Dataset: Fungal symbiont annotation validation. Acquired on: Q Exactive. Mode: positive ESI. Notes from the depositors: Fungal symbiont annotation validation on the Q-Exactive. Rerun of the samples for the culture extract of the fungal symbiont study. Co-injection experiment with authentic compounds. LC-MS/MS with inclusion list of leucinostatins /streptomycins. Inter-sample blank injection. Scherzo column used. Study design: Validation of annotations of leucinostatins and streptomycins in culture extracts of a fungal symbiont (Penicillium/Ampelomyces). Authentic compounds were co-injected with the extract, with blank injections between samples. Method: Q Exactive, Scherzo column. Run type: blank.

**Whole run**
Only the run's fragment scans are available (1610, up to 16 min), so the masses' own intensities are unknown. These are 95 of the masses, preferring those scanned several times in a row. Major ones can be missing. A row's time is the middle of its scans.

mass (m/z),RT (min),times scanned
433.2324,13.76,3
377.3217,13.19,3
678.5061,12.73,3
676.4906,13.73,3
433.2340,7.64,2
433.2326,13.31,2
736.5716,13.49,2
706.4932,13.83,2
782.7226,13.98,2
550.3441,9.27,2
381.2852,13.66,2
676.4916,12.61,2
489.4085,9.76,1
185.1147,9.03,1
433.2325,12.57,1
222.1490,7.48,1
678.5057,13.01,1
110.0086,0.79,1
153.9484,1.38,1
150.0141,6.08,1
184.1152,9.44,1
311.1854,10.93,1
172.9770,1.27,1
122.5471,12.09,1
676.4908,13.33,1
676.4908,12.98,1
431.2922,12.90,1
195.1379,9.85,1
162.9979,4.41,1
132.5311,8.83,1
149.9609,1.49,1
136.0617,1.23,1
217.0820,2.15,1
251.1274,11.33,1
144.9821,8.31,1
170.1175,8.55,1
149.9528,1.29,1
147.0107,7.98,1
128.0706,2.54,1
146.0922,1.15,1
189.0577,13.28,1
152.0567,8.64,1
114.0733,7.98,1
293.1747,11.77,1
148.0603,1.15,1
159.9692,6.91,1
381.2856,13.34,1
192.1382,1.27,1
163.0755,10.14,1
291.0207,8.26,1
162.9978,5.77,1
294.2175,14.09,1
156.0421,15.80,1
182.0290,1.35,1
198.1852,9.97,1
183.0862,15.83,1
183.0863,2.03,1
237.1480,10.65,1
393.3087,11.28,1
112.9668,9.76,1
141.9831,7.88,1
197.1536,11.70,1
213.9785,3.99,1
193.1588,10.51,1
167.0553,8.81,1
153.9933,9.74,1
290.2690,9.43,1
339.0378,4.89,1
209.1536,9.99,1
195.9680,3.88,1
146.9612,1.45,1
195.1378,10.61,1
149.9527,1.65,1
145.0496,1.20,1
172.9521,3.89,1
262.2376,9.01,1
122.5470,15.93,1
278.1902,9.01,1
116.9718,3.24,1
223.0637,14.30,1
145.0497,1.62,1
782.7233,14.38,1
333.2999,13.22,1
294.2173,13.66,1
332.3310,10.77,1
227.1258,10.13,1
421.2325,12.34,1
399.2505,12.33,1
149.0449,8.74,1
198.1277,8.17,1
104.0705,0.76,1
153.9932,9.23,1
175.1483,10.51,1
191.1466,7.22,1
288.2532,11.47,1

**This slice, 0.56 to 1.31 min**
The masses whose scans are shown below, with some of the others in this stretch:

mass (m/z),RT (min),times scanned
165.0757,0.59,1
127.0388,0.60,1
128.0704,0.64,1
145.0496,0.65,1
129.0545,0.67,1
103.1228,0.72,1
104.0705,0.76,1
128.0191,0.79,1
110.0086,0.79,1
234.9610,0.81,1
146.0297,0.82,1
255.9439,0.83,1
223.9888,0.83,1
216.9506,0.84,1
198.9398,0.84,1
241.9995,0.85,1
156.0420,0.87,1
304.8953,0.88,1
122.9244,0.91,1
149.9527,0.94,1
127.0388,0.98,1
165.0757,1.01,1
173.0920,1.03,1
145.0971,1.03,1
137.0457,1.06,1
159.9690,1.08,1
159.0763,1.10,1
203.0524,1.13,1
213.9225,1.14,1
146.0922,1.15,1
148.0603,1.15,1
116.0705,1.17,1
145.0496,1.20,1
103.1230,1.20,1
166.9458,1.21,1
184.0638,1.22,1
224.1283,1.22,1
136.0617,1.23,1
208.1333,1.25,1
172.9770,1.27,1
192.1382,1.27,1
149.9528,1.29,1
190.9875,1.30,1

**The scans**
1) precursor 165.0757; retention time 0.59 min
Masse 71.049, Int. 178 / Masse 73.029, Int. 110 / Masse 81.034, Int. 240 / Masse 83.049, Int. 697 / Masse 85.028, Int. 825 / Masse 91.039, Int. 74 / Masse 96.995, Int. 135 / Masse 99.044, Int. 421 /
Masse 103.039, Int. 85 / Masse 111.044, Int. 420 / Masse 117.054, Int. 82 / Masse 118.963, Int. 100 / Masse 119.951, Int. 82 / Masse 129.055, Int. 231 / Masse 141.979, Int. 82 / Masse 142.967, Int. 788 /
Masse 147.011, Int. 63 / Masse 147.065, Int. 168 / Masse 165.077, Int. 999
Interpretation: C6H13O5+; most likely C6H12O5 as [M+H]+. No structure assigned.
Annotated peaks:
71.049: C4H7O+ (loss of C2H6O4)
73.029: C3H5O2+ (loss of C3H8O3)
81.034: C5H5O+
83.049: C5H7O+
85.028: C4H5O2+
91.039: C3H7O3+ (loss of C3H6O2)
99.044: C5H7O2+
103.039: C4H7O3+ (loss of C2H6O2)
111.044: C6H7O2+ (loss of 3 H2O)
117.054: C5H9O3+ (loss of CH4O2)
129.055: C6H9O3+ (loss of 2 H2O)
147.065: C6H11O4+ (loss of H2O)
165.077: precursor
Candidates, with the chance of each:
1,5-anhydro-glucitol, OCC1OCC(O)C(O)C1O as [M+H]+ 6%
Mannitol, OCC(O)C(O)C(O)C(O)CO as [M+H-H2O]+ 5%
2-[(1R)-1,2-dihydroxyethyl]oxolane-3,4-diol, OCC(O)C1OCC(O)C1O as [M+H]+ 5%
3,4,5-trihydroxy-2-(hydroxymethyl)pentanal, O=CC(CO)C(O)C(O)CO as [M+H]+ 5%
other 79%

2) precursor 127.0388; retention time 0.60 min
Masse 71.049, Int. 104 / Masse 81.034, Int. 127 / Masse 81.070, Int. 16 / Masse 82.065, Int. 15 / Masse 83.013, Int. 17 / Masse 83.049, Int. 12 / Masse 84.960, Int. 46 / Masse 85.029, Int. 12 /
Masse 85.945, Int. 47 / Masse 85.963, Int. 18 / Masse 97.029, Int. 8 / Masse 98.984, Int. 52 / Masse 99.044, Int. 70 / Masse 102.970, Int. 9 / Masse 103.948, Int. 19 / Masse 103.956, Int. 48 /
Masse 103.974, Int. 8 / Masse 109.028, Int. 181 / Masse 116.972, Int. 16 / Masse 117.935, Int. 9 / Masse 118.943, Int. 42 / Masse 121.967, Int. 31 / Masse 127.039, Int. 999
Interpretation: The ion is C6H7O3+. This ion alone may not settle the call.
Annotated peaks:
71.049: C4H7O+ (loss of C2O2)
81.034: C5H5O+ (loss of CH2O2)
83.013: C4H3O2+ (loss of C2H4O)
83.049: C5H7O+ (loss of CO2)
85.029: C4H5O2+ (loss of C2H2O)
97.029: C5H5O2+ (loss of CH2O)
99.044: C5H7O2+ (loss of CO)
109.028: C6H5O2+ (loss of H2O)
127.039: precursor

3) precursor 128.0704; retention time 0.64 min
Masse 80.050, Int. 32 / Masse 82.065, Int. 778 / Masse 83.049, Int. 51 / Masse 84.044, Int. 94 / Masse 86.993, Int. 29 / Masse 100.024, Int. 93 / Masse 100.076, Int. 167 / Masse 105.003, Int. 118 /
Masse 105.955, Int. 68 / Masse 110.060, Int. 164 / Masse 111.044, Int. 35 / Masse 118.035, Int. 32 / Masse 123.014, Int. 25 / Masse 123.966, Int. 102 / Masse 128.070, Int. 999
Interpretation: The ion is C6H10NO2+.
Annotated peaks:
80.050: C5H6N+ (loss of CH4O2)
82.065: C5H8N+ (loss of CH2O2)
83.049: C5H7O+ (loss of CH3NO)
84.044: C4H6NO+ (loss of C2H4O)
100.076: C5H10NO+ (loss of CO)
110.060: C6H8NO+ (loss of H2O)
111.044: C6H7O2+ (loss of NH3)
128.070: precursor

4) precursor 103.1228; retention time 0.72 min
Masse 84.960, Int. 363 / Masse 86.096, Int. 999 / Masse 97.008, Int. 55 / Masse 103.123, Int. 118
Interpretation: C5H15N2+; most likely C5H14N2 as [M+H]+. No structure assigned. Class: Organonitrogen compounds.
Annotated peaks:
86.096: C5H12N+ (loss of NH3)
103.123: precursor
Candidates for C5H14N2 [M+H]+, with the chance of each:
Cadaverine, NCCCCCN 32%
Dimethylaminopropylamine, CN(C)CCCN 6%
other 62%

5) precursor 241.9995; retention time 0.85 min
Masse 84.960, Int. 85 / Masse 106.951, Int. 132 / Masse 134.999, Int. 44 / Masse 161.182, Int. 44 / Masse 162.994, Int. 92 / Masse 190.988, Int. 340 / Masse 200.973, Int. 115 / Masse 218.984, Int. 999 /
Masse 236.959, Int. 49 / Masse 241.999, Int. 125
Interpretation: Likely inorganic or metal-containing ion.

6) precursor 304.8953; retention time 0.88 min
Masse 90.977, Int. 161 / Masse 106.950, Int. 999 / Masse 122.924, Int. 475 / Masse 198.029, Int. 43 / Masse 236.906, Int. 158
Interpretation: Likely inorganic or metal-containing ion.

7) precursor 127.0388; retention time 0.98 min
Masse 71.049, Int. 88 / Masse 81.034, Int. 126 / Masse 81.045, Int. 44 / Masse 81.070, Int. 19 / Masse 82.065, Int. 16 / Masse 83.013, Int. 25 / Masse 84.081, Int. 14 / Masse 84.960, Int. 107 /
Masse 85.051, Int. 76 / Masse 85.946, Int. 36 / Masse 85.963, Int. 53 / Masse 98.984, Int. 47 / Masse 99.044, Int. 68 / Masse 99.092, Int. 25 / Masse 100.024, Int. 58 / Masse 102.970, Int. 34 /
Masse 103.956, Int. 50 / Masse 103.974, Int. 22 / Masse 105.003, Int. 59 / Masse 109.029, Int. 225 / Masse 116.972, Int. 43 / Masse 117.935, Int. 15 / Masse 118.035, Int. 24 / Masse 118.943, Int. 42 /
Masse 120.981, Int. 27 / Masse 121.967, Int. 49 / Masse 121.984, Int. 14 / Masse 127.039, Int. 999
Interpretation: The ion is C6H7O3+.

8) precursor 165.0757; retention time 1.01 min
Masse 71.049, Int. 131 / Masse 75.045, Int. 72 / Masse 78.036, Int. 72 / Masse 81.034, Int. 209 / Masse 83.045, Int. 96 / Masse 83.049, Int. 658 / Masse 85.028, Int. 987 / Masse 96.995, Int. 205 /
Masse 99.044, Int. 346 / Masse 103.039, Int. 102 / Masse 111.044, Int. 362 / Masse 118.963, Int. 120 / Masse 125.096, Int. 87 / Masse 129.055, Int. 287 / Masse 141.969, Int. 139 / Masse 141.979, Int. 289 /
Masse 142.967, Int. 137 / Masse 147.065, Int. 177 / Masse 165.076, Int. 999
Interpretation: The ion is C6H13O5+.
Annotated peaks:
71.049: C4H7O+ (loss of C2H6O4)
75.045: C3H7O2+ (loss of C3H6O3)
81.034: C5H5O+
83.049: C5H7O+
85.028: C4H5O2+
99.044: C5H7O2+
103.039: C4H7O3+ (loss of C2H6O2)
111.044: C6H7O2+ (loss of 3 H2O)
129.055: C6H9O3+ (loss of 2 H2O)
147.065: C6H11O4+ (loss of H2O)
165.076: precursor

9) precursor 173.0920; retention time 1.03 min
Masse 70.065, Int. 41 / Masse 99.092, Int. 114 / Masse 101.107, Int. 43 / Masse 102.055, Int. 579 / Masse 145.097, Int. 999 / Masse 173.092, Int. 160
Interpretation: C7H13N2O3+; most likely C7H12N2O3 as [M+H]+. No structure assigned. Class: Carboxylic acids and derivatives.
Annotated peaks:
70.065: C4H8N+
99.092: C5H11N2+ (loss of C2H2O3)
101.107: C5H13N2+ (loss of C2O3)
102.055: C4H8NO2+ (loss of C3H5NO)
145.097: C6H13N2O2+ (loss of CO)
173.092: precursor
Candidates for C7H12N2O3 [M+H]+, with the chance of each:
1,4-dimethyl-5-oxopiperazine-2-carboxylic acid, CN1CC(C(=O)O)N(C)CC1=O 7%
2-(4-methyl-2-oxopiperazin-1-yl)acetic acid, CN1CCN(CC(=O)O)C(=O)C1 6%
2-(4-methyl-3-oxopiperazin-1-yl)acetic acid, CN1CCN(CC(=O)O)CC1=O 4%
other 83%

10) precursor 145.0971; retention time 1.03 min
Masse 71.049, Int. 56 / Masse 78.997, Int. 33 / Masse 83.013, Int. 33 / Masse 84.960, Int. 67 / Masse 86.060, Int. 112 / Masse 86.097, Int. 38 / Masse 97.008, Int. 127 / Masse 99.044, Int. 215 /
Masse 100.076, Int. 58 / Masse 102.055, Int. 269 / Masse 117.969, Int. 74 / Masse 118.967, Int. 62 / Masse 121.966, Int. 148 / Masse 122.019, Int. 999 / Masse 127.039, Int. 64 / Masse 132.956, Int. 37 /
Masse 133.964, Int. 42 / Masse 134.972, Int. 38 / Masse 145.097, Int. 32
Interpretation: Best ion formula, uncertain: C6H13N2O2+. Much of the strong signal is not assigned to this ion.

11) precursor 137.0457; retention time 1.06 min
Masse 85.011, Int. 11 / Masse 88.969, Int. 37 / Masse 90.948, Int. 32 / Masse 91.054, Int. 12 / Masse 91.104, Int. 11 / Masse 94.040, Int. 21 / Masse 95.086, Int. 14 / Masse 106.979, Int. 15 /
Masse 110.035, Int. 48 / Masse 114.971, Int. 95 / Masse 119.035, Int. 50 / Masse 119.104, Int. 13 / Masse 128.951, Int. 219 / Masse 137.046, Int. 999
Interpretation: The ion is C5H5N4O+.

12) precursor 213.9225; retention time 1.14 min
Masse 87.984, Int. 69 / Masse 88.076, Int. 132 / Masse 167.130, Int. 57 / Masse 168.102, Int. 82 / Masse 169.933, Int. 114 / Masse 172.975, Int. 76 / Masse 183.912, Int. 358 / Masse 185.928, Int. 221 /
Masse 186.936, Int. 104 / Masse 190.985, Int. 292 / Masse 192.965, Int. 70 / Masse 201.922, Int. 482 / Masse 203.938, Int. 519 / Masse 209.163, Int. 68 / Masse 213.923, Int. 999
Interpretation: Likely inorganic or metal-containing ion.

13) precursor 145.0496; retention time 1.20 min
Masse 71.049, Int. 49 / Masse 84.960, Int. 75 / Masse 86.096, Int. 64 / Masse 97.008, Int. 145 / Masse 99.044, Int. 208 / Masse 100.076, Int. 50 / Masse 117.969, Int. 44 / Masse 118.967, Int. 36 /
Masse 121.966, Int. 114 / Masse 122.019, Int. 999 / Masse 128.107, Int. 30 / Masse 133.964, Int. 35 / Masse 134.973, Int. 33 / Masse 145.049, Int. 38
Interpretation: The ion is C6H9O4+. Much of the strong signal is not assigned to this ion.

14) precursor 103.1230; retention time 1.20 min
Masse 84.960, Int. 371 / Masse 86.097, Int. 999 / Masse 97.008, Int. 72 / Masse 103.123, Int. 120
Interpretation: C5H15N2+; most likely C5H14N2 as [M+H]+. No structure assigned. Class: Organonitrogen compounds.
Annotated peaks:
86.097: C5H12N+ (loss of NH3)
103.123: precursor
Candidates for C5H14N2 [M+H]+, with the chance of each:
Cadaverine, NCCCCCN 32%
Dimethylaminopropylamine, CN(C)CCCN 6%
other 62%

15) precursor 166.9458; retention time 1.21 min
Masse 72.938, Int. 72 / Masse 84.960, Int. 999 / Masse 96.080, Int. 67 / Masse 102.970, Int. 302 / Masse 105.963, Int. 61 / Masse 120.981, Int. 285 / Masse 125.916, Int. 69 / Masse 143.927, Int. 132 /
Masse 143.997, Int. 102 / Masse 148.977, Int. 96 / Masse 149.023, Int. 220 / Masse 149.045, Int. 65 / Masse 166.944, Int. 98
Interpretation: Likely inorganic or metal-containing ion.

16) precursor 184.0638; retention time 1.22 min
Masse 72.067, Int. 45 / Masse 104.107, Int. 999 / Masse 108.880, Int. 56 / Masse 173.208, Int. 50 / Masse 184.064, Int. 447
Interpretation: C5H14NO4S+; most likely C5H13NO4S as [M+H]+. No structure assigned. Class: Organic sulfuric acids and derivatives.
Annotated peaks:
104.107: C5H14NO+ (loss of SO3)
184.064: precursor
Candidates for C5H13NO4S [M+H]+, with the chance of each:
choline sulfate, C[N+](C)(C)CCOS(=O)(=O)[O-] 37%
other 63%

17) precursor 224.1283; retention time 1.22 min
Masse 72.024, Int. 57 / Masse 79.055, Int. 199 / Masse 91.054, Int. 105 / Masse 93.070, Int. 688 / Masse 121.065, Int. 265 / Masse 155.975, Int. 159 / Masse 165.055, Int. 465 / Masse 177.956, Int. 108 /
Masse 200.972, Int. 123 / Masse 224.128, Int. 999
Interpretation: The ion is C12H18NO3+.
Annotated peaks:
79.055: C6H7+
91.054: C7H7+
93.070: C7H9+
121.065: C8H9O+
165.055: C9H9O3+ (loss of C3H9N)
224.128: precursor

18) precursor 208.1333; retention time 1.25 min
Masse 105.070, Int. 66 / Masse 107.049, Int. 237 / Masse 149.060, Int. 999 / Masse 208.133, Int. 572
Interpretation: The ion is C12H18NO2+.
Annotated peaks:
105.070: C8H9+
107.049: C7H7O+
149.060: C9H9O2+ (loss of C3H9N)
208.133: precursor

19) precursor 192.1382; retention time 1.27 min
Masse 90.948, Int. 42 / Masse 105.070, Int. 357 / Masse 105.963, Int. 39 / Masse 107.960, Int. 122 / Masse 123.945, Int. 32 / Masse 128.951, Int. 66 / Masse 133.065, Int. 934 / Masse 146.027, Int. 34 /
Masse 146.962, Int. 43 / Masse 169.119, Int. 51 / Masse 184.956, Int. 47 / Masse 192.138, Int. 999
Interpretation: Mass differences fit C3H9N to 133.065. Ranked ion formulas (unconfirmed): C12H18NO+, score 0.28.

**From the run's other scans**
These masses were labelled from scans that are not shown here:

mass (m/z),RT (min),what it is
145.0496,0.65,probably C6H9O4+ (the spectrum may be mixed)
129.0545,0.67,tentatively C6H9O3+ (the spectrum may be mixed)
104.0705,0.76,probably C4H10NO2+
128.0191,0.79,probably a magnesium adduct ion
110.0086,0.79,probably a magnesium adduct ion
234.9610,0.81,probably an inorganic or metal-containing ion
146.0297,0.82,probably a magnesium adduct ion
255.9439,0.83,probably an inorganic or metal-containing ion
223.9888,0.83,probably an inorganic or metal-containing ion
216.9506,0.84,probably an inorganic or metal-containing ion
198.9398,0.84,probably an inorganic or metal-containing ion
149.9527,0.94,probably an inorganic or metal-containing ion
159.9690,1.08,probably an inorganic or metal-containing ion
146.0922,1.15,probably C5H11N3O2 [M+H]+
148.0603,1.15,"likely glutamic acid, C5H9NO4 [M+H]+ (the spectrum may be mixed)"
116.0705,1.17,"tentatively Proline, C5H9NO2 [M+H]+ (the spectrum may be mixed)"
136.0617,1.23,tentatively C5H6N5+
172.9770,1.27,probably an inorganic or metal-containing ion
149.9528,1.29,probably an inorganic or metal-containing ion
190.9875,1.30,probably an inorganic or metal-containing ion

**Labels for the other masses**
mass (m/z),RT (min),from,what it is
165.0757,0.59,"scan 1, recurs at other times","probably C6H12O5 [M+H]+ (perhaps background, or a peak's tail)"
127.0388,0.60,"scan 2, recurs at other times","probably C6H7O3+ (perhaps background, or a peak's tail)"
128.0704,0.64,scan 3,C6H10NO2+
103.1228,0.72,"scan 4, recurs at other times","probably C5H14N2 [M+H]+ (perhaps background, or a peak's tail)"
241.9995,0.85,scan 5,probably an inorganic or metal-containing ion
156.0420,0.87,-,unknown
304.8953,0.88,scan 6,probably an inorganic or metal-containing ion
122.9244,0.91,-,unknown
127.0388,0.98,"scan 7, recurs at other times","probably C6H7O3+ (perhaps background, or a peak's tail)"
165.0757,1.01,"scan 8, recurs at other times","C6H13O5+ (perhaps background, or a peak's tail)"
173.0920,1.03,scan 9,probably C7H12N2O3 [M+H]+
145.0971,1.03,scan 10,tentatively C6H13N2O2+ (the spectrum may be mixed)
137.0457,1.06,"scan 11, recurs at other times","probably C5H5N4O+ (perhaps background, or a peak's tail)"
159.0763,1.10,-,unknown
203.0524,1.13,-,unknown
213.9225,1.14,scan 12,probably an inorganic or metal-containing ion
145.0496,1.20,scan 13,probably C6H9O4+ (the spectrum may be mixed)
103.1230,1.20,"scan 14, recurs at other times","probably C5H14N2 [M+H]+ (perhaps background, or a peak's tail)"
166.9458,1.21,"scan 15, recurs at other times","probably an inorganic or metal-containing ion (perhaps background, or a peak's tail)"
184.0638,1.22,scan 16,probably C5H13NO4S [M+H]+
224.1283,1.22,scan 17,C12H18NO3+
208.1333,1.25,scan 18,C12H18NO2+
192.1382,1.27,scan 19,unknown